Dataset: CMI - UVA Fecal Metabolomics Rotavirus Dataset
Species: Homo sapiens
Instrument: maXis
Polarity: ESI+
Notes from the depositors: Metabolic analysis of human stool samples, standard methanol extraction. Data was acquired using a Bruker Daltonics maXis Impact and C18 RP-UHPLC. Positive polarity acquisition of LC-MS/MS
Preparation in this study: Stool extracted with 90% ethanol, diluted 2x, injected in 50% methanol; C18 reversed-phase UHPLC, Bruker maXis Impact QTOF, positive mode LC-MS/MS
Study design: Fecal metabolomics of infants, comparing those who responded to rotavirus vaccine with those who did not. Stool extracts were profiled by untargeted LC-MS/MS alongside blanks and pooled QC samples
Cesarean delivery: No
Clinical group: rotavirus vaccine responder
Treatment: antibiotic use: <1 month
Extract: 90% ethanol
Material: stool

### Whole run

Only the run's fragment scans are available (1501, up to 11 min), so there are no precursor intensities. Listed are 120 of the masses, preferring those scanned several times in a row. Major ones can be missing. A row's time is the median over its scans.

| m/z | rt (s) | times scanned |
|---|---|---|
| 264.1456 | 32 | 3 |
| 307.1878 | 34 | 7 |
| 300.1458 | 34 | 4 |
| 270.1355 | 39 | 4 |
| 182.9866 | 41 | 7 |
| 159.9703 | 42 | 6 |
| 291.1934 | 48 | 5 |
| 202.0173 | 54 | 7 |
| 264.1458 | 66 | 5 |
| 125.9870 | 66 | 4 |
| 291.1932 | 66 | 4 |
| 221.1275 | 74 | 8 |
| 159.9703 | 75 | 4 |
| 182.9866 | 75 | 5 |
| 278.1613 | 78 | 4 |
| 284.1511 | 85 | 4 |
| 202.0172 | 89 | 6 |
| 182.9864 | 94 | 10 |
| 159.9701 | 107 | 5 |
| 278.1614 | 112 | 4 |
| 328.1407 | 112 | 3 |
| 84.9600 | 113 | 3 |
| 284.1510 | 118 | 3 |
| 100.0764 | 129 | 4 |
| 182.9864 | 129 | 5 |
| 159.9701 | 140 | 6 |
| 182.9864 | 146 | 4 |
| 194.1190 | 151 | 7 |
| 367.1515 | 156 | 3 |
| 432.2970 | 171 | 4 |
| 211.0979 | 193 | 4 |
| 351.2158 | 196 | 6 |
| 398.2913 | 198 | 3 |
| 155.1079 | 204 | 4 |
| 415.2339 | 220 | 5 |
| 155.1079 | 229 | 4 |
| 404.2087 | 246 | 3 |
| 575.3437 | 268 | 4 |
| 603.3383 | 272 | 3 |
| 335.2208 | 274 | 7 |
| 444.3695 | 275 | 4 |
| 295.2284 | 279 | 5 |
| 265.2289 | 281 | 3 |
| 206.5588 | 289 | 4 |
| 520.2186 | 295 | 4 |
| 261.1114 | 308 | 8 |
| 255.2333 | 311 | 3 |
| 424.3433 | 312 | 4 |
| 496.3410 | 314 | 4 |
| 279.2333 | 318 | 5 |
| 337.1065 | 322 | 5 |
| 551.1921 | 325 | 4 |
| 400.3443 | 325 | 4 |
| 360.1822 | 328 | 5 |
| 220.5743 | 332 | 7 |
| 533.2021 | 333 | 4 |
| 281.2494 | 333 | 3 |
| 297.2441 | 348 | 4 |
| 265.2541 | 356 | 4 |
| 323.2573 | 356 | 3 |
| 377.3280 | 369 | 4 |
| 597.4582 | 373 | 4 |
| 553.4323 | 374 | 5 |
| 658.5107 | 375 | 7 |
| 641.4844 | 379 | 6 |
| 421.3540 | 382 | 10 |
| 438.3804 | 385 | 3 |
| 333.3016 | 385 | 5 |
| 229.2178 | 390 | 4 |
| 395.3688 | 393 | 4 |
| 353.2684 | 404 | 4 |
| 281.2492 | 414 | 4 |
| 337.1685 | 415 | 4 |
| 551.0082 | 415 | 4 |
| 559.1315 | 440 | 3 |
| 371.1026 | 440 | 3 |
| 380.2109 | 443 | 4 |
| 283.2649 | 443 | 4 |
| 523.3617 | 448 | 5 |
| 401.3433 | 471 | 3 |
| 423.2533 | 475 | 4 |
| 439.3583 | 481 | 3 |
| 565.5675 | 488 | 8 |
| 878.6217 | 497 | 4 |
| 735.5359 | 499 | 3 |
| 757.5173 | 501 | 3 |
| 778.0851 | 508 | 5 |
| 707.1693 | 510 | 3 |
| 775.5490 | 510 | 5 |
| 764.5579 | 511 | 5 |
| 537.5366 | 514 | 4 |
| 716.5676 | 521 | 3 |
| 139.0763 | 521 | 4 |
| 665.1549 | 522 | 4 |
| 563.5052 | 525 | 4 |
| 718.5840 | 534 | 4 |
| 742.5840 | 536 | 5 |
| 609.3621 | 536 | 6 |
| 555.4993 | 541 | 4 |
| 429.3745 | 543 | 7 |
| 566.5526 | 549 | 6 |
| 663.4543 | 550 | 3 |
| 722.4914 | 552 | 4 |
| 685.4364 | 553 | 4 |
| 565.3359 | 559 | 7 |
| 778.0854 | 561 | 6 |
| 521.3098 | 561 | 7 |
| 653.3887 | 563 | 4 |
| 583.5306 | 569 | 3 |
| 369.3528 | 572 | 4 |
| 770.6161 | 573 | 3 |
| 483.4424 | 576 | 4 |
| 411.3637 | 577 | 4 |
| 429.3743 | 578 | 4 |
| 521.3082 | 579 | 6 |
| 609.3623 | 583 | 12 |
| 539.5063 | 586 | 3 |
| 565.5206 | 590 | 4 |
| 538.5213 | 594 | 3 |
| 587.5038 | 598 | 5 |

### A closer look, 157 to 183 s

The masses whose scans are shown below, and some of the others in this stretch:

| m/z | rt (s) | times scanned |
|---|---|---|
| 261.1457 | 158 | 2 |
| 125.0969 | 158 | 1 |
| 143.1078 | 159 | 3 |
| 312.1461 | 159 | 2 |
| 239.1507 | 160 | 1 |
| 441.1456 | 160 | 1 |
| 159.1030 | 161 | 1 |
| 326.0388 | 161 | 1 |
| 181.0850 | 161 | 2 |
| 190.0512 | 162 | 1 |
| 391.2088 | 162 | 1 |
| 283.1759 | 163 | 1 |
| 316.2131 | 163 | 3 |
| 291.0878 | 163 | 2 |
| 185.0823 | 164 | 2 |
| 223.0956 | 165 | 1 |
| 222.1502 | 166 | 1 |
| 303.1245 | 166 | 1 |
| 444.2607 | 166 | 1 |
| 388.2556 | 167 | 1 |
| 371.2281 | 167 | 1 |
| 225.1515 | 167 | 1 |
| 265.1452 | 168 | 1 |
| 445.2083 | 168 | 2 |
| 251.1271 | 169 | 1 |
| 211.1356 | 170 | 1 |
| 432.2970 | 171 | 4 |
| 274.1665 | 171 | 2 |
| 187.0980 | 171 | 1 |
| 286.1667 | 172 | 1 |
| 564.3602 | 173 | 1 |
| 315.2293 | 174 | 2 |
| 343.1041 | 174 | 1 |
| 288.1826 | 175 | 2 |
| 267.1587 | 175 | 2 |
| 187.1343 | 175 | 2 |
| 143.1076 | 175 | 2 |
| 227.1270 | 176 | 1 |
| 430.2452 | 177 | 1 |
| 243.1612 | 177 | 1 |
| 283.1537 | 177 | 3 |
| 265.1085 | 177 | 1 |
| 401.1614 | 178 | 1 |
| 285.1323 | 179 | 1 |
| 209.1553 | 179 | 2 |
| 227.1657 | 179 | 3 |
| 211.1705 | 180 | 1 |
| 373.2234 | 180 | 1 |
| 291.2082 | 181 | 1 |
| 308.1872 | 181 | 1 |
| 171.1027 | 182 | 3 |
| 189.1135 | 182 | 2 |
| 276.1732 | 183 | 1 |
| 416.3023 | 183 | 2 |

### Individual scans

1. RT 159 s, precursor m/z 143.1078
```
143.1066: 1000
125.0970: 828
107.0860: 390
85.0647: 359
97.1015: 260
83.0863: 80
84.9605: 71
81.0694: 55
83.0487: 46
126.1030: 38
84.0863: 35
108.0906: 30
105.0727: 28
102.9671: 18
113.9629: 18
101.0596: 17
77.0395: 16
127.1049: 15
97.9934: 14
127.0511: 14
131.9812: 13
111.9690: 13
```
Composition C8H15O2+; not identified further. Possibly formed in the source.
Peak formulas, by exact mass:
- 81.0694 C6H9+ loss of C2H6O2
- 83.0487 C5H7O+ loss of C3H8O
- 83.0863 C6H11+ loss of C2H4O2
- 85.0647 C5H9O+ loss of C3H6O
- 97.1015 C7H13+ loss of CH2O2
- 107.0860 C8H11+ loss of 2 H2O
- 125.0970 C8H13O+ loss of H2O
- 143.1066 precursor

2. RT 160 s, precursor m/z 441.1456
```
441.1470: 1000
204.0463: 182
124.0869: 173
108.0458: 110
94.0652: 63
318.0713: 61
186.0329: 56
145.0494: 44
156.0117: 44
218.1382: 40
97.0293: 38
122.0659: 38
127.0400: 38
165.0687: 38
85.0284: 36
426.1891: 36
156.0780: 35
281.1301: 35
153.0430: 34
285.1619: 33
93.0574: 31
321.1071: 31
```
[M+H]+ of C18H24N4O7S; best candidate, uncertain: Cc1cc(C)nc(NS(=O)(=O)c2ccc(NC3OC(CO)C(O)C(O)C3O)cc2)n1.
Ranked candidates for C18H24N4O7S [M+H]+:
- Cc1cc(C)nc(NS(=O)(=O)c2ccc(NC3OC(CO)C(O)C(O)C3O)cc2)n1, p=0.68
- none of these, p=0.32
Peak formulas, by exact mass:
- 85.0284 C4H5O2+
- 93.0574 C6H7N+•
- 94.0652 C6H8N+
- 97.0293 C5H5O2+
- 108.0458 C6H6NO+
- 124.0869 C6H10N3+
- 127.0400 C6H7O3+
- 153.0430 C7H7NO3+•
- 156.0117 C6H6NO2S+
- 156.0780 C6H10N3O2+
- 186.0329 C11H6O3+•
- 285.1619 C17H21N2O2+ loss of CH4N2O5S
- 441.1470 precursor

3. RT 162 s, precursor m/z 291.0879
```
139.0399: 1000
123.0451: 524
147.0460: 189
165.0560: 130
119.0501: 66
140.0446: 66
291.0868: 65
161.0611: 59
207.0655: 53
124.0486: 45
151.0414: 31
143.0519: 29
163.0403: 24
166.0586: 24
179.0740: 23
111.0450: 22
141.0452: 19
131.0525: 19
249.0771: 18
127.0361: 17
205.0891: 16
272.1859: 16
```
Putatively epicatechin (C15H14O6, [M+H]+): Oc1cc(O)c2c(c1)OC(c1ccc(O)c(O)c1)C(O)C2 The spectrum does not separate it from 3`,4,4`,5,7-Pentahydroxyflavan (Oc1cc(O)c2c(c1)OC(c1ccc(O)c(O)c1)CC2O). (Phenylpropanoids and polyketides / Flavonoids).
Peak formulas, by exact mass:
- 111.0450 C6H7O2+ loss of C9H8O4
- 119.0501 C8H7O+ loss of C7H8O5
- 123.0451 C7H7O2+ loss of C8H8O4
- 139.0399 C7H7O3+ loss of C8H8O3
- 161.0611 C10H9O2+ loss of C5H6O4
- 163.0403 C9H7O3+ loss of C6H8O3
- 165.0560 C9H9O3+ loss of C6H6O3
- 207.0655 C11H11O4+ loss of C4H4O2
- 249.0771 C13H13O5+ loss of C2H2O
- 291.0868 precursor

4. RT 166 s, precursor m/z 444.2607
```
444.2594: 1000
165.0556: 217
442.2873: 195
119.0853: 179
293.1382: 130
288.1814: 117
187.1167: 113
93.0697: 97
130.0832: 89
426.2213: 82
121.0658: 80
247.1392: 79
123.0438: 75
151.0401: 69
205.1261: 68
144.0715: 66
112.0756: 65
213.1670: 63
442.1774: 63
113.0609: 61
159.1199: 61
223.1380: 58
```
Small ions: 121.0658 C8H9O+, 113.0609 C6H9O2+, 93.0697 C7H9+. No confident formula. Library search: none.

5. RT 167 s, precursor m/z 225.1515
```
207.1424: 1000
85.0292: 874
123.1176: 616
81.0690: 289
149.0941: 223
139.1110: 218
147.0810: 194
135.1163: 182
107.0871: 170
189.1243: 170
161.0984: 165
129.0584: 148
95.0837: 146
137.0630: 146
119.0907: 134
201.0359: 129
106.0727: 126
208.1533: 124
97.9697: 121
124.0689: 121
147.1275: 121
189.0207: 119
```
Neutral losses: H2O to 207.1424. Small ions: 107.0871 C8H11+. No confident formula. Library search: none.

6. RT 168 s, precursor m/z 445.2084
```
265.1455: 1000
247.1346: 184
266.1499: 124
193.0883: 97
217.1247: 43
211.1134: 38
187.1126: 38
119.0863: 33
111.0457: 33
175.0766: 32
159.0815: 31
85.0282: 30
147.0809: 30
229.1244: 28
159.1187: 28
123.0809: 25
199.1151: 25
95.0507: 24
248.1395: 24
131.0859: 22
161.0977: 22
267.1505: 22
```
C21H32O10, [M+H]+, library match (level 2). SMILES CC(C=CC1(O)C2(C)COC1(C)CC(OC1OC(CO)C(O)C(O)C1O)C2)=CC(=O)O Stereochemistry is not determined.
Peak formulas, by exact mass:
- 85.0282 C4H5O2+
- 95.0507 C6H7O+
- 119.0863 C9H11+
- 123.0809 C8H11O+
- 131.0859 C10H11+
- 147.0809 C10H11O+
- 159.0815 C11H11O+
- 159.1187 C12H15+
- 161.0977 C11H13O+
- 175.0766 C11H11O2+
- 187.1126 C13H15O+
- 211.1134 C15H15O+
- 217.1247 C14H17O2+
- 229.1244 C15H17O2+
- 247.1346 C15H19O3+ loss of C6H14O7
- 265.1455 C15H21O4+ loss of C6H12O6

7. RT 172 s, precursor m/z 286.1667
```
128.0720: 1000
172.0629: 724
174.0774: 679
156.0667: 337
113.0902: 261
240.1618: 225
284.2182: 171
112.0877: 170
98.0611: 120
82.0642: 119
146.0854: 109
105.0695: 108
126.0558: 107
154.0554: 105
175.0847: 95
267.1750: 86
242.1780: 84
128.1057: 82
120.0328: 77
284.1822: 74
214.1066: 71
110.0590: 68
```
Ion formula probably C14H24NO5+.
Peak formulas, by exact mass:
- 98.0611 C5H8NO+ loss of C9H16O4
- 105.0695 C8H9+ loss of C6H15NO5
- 126.0558 C6H8NO2+ loss of C8H16O3
- 128.0720 C6H10NO2+ loss of C8H14O3
- 156.0667 C7H10NO3+ loss of C7H14O2
- 174.0774 C7H12NO4+ loss of C7H12O
- 240.1618 C13H22NO3+ loss of CH2O2

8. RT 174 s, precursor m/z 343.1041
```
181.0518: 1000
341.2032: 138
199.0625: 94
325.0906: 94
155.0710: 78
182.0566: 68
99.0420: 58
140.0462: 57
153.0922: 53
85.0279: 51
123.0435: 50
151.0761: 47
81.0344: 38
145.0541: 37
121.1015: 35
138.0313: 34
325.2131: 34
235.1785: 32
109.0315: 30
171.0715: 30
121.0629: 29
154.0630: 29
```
Composition C15H19O9+; not identified further. A better scan would help confirm this. Much of the strong signal is not assigned to this ion.

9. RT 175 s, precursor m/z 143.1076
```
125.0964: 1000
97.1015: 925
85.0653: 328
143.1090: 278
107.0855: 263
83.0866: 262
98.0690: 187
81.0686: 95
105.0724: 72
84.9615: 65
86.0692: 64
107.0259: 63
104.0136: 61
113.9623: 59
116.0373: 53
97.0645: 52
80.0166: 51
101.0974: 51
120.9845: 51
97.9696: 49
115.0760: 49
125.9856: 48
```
Ion C8H15O2+, likely [M+H]+ of C8H14O2; structure open.
Ranked candidates for C8H14O2 [M+H]+:
- gamma-Octanolactone, CCCCC1CCC(=O)O1, p=0.09
- 3,6-Octanedione, CCC(=O)CCC(=O)CC, p=0.04
- 6-methylheptane-2,5-dione, CC(=O)CCC(=O)C(C)C, p=0.04
- 3-methylheptane-2,6-dione, CC(=O)CCC(C)C(C)=O, p=0.03
- 2,5-Octanedione, CCCC(=O)CCC(C)=O, p=0.03
- none of these, p=0.77
Peak formulas, by exact mass:
- 83.0866 C6H11+ loss of C2H4O2
- 85.0653 C5H9O+ loss of C3H6O
- 97.0645 C6H9O+ loss of C2H6O
- 97.1015 C7H13+ loss of CH2O2
- 101.0974 C6H13O+ loss of C2H2O
- 107.0855 C8H11+ loss of 2 H2O
- 115.0760 C6H11O2+ loss of C2H4
- 125.0964 C8H13O+ loss of H2O
- 143.1090 precursor

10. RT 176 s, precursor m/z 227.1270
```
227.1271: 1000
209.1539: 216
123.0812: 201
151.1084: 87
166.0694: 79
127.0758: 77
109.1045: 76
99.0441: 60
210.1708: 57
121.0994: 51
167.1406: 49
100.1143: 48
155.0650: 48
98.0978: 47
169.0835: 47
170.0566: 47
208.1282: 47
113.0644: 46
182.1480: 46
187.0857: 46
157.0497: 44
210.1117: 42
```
Small ions: 170.0566 C6H8N3O3+, 98.0978 C6H12N+. No confident formula. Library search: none.

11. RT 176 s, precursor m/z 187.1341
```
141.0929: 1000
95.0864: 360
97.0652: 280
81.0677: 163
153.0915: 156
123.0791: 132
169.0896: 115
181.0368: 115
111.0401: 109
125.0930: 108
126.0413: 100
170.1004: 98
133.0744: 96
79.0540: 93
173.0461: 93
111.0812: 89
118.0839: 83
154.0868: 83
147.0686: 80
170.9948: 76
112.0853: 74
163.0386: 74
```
Ion formula probably C10H19O3+. Much of the strong signal is not assigned to this ion.

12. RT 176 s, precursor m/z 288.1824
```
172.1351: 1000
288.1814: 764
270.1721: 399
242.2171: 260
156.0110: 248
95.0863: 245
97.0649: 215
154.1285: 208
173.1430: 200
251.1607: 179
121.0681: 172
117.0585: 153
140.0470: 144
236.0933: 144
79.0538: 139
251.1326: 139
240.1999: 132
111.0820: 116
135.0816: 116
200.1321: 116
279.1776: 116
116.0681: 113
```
Composition C14H26NO5+; not identified further. A better scan would help confirm this.
Peak formulas, by exact mass:
- 79.0538 C6H7+
- 95.0863 C7H11+ loss of C7H15NO5
- 97.0649 C6H9O+ loss of C8H17NO4
- 111.0820 C7H11O+ loss of C7H15NO4
- 117.0585 C8H7N+•
- 135.0816 C9H11O+
- 140.0470 C7H8O3+•
- 172.1351 C9H18NO2+ loss of C5H8O3
- 270.1721 C14H24NO4+ loss of H2O
- 288.1814 precursor

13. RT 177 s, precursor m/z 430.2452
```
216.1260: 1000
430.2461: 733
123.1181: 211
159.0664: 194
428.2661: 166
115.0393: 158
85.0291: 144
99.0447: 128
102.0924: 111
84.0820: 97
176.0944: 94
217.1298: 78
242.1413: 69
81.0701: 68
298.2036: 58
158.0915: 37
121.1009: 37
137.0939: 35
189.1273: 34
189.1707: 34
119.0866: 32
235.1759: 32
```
Composition C21H36NO8+; not identified further.

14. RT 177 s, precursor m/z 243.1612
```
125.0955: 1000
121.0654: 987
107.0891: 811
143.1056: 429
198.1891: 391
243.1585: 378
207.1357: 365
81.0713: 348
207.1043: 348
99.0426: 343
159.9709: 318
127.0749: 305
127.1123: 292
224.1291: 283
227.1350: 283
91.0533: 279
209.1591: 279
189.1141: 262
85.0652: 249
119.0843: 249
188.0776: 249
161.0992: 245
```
Composition C13H23O4+; not identified further. A better scan would help confirm this. Much of the strong signal is not assigned to this ion.

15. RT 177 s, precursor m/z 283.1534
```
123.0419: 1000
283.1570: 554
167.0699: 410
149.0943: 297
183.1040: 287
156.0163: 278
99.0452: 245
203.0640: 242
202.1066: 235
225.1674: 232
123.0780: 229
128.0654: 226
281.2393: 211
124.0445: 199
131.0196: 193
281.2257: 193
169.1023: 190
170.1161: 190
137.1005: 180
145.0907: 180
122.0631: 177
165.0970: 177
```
Ion formula probably C15H23O5+. A better scan would help confirm this. Much of the strong signal is not assigned to this ion.

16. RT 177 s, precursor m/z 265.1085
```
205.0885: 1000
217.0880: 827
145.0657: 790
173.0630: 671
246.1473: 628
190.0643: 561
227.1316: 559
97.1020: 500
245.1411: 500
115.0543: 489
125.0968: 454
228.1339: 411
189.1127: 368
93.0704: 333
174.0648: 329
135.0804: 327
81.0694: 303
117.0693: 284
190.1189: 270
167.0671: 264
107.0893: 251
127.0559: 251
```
Ion formula probably C14H17O5+.

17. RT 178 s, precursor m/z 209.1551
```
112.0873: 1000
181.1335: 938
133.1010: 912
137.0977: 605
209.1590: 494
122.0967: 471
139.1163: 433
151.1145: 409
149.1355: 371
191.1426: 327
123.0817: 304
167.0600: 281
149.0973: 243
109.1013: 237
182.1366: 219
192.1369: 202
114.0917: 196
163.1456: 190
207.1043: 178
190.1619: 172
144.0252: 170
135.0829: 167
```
Ion formula probably C13H21O2+. Much of the strong signal is not assigned to this ion.

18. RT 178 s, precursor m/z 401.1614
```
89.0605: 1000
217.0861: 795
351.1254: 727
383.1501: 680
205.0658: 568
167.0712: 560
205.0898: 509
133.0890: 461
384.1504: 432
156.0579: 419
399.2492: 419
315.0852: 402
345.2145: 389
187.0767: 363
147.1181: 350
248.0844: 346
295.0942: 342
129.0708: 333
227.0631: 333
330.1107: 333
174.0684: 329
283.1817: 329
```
Composition C22H25O7+; not identified further.

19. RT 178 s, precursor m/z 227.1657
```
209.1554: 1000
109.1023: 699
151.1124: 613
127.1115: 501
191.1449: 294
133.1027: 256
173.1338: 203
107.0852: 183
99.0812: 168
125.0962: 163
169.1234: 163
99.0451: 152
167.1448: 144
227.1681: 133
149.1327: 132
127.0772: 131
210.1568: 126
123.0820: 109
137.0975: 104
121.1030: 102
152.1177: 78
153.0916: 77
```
Ion C13H23O3+, likely [M+H]+ of C13H22O3; structure open.
Ranked candidates for C13H22O3 [M+H]+:
- 6,6-dimethyl-2,5,10-undecanetrione, CC(=O)CCCC(C)(C)C(=O)CCC(C)=O, p=0.19
- none of these, p=0.81
Peak formulas, by exact mass:
- 99.0451 C5H7O2+ loss of C8H16O
- 99.0812 C6H11O+ loss of C7H12O2
- 107.0852 C8H11+ loss of C5H12O3
- 109.1023 C8H13+ loss of C5H10O3
- 123.0820 C8H11O+ loss of C5H12O2
- 125.0962 C8H13O+ loss of C5H10O2
- 127.1115 C8H15O+ loss of C5H8O2
- 133.1027 C10H13+
- 137.0975 C9H13O+ loss of C4H10O2
- 149.1327 C11H17+ loss of C2H6O3
- 151.1124 C10H15O+ loss of C3H8O2
- 153.0916 C9H13O2+ loss of C4H10O
- 167.1448 C11H19O+ loss of C2H4O2
- 169.1234 C10H17O2+ loss of C3H6O
- 173.1338 C13H17+ loss of 3 H2O
- 191.1449 C13H19O+ loss of 2 H2O
- 209.1554 C13H21O2+ loss of H2O
- 227.1681 precursor

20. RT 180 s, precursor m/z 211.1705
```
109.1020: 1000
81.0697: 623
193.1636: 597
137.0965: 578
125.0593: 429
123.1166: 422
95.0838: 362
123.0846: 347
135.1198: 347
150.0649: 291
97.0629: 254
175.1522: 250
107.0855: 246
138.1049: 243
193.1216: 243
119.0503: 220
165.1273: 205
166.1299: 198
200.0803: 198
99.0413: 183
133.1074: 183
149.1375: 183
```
Composition C13H23O2+; not identified further.

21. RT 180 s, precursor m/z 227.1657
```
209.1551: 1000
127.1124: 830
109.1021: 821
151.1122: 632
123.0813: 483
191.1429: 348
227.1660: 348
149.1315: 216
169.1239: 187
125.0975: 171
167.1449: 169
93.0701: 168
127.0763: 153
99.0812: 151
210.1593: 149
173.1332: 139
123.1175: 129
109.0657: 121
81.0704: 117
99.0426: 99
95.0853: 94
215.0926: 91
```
Ion C13H23O3+, likely [M+H]+ of C13H22O3; structure open.
Ranked candidates for C13H22O3 [M+H]+:
- 6,6-dimethyl-2,5,10-undecanetrione, CC(=O)CCCC(C)(C)C(=O)CCC(C)=O, p=0.19
- none of these, p=0.81
Peak formulas, by exact mass:
- 81.0704 C6H9+ loss of C7H14O3
- 93.0701 C7H9+ loss of C6H14O3
- 95.0853 C7H11+ loss of C6H12O3
- 99.0812 C6H11O+ loss of C7H12O2
- 109.0657 C7H9O+ loss of C6H14O2
- 109.1021 C8H13+ loss of C5H10O3
- 123.0813 C8H11O+ loss of C5H12O2
- 123.1175 C9H15+ loss of C4H8O3
- 125.0975 C8H13O+ loss of C5H10O2
- 127.0763 C7H11O2+ loss of C6H12O
- 127.1124 C8H15O+ loss of C5H8O2
- 151.1122 C10H15O+ loss of C3H8O2
- 167.1449 C11H19O+ loss of C2H4O2
- 169.1239 C10H17O2+ loss of C3H6O
- 173.1332 C13H17+ loss of 3 H2O
- 209.1551 C13H21O2+ loss of H2O
- 227.1660 precursor

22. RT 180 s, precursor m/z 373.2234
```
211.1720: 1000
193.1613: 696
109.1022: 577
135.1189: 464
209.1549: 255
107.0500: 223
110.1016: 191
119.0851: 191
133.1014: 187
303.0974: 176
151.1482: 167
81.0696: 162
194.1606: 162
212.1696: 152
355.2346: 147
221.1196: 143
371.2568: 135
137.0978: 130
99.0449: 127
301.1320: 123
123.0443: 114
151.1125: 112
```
Neutral losses: C6H10O5 to 211.1720, C6H12O6 to 193.1613. Small ions: 151.1482 C11H19+, 137.0978 C9H13O+, 133.1014 C10H13+, 109.1022 C8H13+, 107.0500 C7H7O+, 99.0449 C5H7O2+, 81.0696 C6H9+. No confident formula. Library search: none.

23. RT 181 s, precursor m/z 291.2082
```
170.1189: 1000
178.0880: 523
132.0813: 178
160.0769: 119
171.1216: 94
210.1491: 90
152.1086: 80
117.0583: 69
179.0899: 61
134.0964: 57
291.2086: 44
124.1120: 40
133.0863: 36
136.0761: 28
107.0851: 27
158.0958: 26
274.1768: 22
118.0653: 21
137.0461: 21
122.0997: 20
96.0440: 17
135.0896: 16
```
Ion formula probably C17H27N2O2+.
Peak formulas, by exact mass:
- 132.0813 C9H10N+ loss of C8H17NO2
- 134.0964 C9H12N+ loss of C8H15NO2
- 152.1086 C9H14NO+ loss of C8H13NO
- 160.0769 C10H10NO+ loss of C7H17NO
- 170.1189 C9H16NO2+ loss of C8H11N
- 178.0880 C10H12NO2+ loss of C7H15N
- 210.1491 C12H20NO2+ loss of C5H7N
- 291.2086 precursor

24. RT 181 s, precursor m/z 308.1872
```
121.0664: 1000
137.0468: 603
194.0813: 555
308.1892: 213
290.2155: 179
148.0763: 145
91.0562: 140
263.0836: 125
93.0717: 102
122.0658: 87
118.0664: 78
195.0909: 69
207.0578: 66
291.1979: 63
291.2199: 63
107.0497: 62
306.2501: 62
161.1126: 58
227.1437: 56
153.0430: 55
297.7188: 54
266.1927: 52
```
Ion C17H26NO4+, likely [M+H]+ of C17H25NO4; structure open. A better scan would help confirm this.
Peak formulas, by exact mass:
- 107.0497 C7H7O+
- 118.0664 C8H8N+ loss of C9H18O4
- 121.0664 C8H9O+ loss of C9H17NO3
- 148.0763 C9H10NO+ loss of C8H16O3
- 194.0813 C10H12NO3+ loss of C7H14O
- 227.1437 C16H19O+
- 308.1892 precursor

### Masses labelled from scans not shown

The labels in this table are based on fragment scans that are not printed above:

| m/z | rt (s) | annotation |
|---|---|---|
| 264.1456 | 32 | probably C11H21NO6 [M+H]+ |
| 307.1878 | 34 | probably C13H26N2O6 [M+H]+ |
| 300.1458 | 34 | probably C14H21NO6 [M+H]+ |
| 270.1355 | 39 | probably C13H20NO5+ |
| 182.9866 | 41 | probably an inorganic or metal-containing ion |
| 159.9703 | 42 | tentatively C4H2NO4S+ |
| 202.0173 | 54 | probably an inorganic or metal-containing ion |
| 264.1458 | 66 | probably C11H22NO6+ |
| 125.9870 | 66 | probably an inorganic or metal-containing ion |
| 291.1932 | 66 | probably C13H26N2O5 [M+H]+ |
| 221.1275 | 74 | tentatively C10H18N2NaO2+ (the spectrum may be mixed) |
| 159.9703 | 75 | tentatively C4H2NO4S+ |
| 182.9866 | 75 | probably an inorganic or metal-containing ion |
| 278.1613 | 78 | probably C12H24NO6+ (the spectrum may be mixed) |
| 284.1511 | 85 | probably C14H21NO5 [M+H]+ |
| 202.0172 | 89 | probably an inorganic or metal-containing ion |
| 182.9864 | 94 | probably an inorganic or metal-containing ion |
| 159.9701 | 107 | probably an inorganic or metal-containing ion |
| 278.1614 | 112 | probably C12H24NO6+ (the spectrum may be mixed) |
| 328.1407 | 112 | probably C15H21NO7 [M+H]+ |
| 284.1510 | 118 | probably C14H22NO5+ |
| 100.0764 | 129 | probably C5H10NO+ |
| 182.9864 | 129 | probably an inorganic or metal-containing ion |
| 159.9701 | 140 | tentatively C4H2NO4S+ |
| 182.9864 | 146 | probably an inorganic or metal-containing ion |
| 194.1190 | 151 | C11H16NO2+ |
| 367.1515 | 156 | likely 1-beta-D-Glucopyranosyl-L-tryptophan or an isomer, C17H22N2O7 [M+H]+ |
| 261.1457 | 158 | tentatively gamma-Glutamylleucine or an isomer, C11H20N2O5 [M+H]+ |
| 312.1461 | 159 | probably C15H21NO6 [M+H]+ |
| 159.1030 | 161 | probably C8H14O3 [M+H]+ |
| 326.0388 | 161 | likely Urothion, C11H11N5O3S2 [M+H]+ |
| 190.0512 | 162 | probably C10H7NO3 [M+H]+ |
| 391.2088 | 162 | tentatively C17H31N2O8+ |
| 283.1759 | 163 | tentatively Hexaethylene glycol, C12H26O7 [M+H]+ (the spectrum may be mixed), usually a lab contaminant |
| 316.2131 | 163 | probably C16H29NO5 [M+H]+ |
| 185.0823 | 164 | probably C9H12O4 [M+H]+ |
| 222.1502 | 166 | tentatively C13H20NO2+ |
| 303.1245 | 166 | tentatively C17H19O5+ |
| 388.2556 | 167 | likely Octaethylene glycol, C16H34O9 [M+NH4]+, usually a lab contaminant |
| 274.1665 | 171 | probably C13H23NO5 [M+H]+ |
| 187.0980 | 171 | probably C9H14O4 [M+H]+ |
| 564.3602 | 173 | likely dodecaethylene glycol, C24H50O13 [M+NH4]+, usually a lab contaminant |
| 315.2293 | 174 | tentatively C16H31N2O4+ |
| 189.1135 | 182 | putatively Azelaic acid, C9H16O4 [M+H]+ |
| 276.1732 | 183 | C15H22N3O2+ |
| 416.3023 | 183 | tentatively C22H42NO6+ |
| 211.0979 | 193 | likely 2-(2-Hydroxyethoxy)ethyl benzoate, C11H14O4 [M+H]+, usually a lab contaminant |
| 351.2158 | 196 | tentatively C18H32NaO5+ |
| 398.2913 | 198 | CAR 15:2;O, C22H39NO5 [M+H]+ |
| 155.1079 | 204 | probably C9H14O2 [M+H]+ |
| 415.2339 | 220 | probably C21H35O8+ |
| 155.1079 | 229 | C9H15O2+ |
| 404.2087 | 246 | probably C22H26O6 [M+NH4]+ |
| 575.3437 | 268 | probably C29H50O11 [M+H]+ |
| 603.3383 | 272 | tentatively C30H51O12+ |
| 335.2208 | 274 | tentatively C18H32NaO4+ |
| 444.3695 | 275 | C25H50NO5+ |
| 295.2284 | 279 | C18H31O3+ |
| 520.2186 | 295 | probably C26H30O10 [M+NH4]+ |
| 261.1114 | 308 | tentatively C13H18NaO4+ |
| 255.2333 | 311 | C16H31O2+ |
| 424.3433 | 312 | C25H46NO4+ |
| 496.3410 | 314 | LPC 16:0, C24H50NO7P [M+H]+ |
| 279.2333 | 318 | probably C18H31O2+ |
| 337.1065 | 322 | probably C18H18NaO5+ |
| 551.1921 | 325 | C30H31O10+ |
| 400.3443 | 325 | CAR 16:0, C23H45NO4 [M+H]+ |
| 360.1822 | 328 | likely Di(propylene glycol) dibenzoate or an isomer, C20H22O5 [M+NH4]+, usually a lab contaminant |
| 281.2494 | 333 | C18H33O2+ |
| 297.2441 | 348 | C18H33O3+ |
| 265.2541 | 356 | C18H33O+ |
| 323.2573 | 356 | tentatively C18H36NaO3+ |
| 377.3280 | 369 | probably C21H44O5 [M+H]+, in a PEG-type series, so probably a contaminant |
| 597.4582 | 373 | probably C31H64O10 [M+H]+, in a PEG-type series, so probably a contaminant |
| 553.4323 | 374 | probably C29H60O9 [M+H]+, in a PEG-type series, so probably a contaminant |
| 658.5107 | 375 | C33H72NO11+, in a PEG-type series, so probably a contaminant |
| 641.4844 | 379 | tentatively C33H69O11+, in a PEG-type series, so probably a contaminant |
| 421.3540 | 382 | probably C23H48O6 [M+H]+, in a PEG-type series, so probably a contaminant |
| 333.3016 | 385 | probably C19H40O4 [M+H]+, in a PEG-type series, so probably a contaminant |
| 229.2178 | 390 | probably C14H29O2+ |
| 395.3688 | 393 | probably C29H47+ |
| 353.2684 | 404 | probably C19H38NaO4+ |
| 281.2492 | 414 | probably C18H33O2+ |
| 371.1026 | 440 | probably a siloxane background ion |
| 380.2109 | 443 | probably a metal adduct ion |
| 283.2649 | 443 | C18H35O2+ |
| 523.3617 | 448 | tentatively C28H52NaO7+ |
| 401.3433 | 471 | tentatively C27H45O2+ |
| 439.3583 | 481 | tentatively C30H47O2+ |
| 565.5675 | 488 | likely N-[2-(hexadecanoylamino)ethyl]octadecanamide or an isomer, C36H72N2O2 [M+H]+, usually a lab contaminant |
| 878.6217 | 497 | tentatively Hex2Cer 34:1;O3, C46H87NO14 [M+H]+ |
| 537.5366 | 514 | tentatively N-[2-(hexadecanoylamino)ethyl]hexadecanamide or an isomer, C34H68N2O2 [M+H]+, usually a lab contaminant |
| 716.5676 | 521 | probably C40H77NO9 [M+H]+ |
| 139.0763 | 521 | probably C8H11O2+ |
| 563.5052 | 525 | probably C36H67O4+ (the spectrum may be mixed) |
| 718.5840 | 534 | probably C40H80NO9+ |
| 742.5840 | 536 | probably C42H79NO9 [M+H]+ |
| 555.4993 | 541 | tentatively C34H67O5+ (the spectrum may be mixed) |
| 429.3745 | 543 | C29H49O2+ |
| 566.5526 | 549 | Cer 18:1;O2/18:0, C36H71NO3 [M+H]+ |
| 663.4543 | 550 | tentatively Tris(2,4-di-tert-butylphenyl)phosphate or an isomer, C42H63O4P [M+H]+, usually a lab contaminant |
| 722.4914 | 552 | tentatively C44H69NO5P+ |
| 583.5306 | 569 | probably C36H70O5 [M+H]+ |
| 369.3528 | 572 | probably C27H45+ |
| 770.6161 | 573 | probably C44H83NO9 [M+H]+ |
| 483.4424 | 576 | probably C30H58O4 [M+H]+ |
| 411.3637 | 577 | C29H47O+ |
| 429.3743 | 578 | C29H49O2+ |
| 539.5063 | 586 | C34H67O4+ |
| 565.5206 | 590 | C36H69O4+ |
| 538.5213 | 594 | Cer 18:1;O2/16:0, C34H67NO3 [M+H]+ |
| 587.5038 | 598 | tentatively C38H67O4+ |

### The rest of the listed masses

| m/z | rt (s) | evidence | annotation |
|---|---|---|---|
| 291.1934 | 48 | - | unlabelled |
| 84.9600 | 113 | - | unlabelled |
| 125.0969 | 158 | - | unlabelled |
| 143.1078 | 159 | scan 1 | C8H15O2+ |
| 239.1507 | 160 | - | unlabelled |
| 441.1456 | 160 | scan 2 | tentatively Cc1cc(C)nc(NS(=O)(=O)c2ccc(NC3OC(CO)C(O)C(O)C3O)cc2)n1, C18H24N4O7S [M+H]+ |
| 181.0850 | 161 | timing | probably [M+Na]+ of the molecule that gives 159.1030 (C8H14O3) |
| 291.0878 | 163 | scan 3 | putatively epicatechin or an isomer, C15H14O6 [M+H]+ |
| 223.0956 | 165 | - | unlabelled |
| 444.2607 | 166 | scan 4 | unlabelled |
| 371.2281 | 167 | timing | probably [M+H]+ of the molecule that gives 388.2556 (likely Octaethylene glycol), usually a lab contaminant |
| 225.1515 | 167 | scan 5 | unlabelled |
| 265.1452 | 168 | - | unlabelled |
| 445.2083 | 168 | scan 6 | putatively CC(C=CC1(O)C2(C)COC1(C)CC(OC1OC(CO)C(O)C(O)C1O)C2)=CC(=O)O or an isomer, C21H32O10 [M+H]+ |
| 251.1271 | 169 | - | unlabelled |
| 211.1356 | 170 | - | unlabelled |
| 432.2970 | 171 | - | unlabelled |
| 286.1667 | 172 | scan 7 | tentatively C14H24NO5+ |
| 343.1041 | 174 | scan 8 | probably C15H19O9+ (the spectrum may be mixed) |
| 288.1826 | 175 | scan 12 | probably C14H26NO5+ |
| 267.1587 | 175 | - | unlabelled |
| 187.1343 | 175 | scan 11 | tentatively C10H19O3+ (the spectrum may be mixed) |
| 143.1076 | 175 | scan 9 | probably C8H14O2 [M+H]+ |
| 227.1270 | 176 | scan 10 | unlabelled |
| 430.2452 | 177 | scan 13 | probably C21H36NO8+ |
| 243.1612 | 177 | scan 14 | probably C13H23O4+ (the spectrum may be mixed) |
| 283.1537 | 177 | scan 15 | tentatively C15H23O5+ (the spectrum may be mixed) |
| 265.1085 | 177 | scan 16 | tentatively C14H17O5+ |
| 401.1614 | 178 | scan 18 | probably C22H25O7+ |
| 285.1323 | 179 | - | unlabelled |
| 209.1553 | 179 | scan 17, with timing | probably [M+H-H2O]+ of the molecule that gives 227.1657 (C13H22O3) |
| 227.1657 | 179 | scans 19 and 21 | probably C13H22O3 [M+H]+ |
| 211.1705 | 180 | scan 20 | probably C13H23O2+ |
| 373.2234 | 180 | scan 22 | unlabelled |
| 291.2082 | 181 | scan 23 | tentatively C17H27N2O2+ |
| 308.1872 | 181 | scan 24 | probably C17H25NO4 [M+H]+ |
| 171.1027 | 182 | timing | probably [M+H-H2O]+ of the molecule that gives 189.1135 (putatively Azelaic acid) |
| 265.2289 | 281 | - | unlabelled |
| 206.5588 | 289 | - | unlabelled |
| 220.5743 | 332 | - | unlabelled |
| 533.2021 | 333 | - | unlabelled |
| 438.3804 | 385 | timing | probably [M+NH4]+ of the molecule that gives 421.3540 (C23H48O6), in a PEG-type series, so probably a contaminant |
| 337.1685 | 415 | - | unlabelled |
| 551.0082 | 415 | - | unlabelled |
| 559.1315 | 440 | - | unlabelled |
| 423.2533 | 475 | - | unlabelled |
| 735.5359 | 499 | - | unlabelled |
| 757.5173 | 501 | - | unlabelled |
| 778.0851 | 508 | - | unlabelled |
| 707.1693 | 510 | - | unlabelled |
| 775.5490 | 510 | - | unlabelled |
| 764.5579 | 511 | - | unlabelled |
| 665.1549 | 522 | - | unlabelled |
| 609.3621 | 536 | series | likely a PEG-type polymer or detergent, in a series 44.026 Da apart in neutral mass |
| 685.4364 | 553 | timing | probably [M+Na]+ of the molecule that gives 663.4543 (tentatively Tris(2,4-di-tert-butylphenyl)phosphate or an isomer), usually a lab contaminant |
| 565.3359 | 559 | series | likely a PEG-type polymer or detergent, in a series 44.026 Da apart in neutral mass |
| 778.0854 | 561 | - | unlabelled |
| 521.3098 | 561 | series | likely a PEG-type polymer or detergent, in a series 44.026 Da apart in neutral mass |
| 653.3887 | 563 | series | likely a PEG-type polymer or detergent, in a series 44.026 Da apart in neutral mass |
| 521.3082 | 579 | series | likely a PEG-type polymer or detergent, in a series 44.026 Da apart in neutral mass |
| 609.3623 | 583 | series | likely a PEG-type polymer or detergent, in a series 44.026 Da apart in neutral mass |

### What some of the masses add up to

- At 161 s, 2 masses probably come from one molecule, C8H14O3: 159.1030 [M+H]+ and 181.0850 [M+Na]+.
- At 167 s, 2 masses probably come from one molecule, likely Octaethylene glycol (C16H34O9), usually a lab contaminant: 388.2556 [M+NH4]+ and 371.2281 [M+H]+.
- At 179 s, 2 masses probably come from one molecule, C13H22O3: 227.1657 [M+H]+ and 209.1553 [M+H-H2O]+.
- At 182 s, 2 masses probably come from one molecule, putatively Azelaic acid (C9H16O4): 189.1135 [M+H]+ and 171.1027 [M+H-H2O]+.
- At 382 s, 2 masses probably come from one molecule, C23H48O6, in a PEG-type series, so probably a contaminant: 421.3540 [M+H]+ and 438.3804 [M+NH4]+.
- At 550 s, 2 masses probably come from one molecule, tentatively Tris(2,4-di-tert-butylphenyl)phosphate or an isomer (C42H63O4P), usually a lab contaminant: 663.4543 [M+H]+ and 685.4364 [M+Na]+.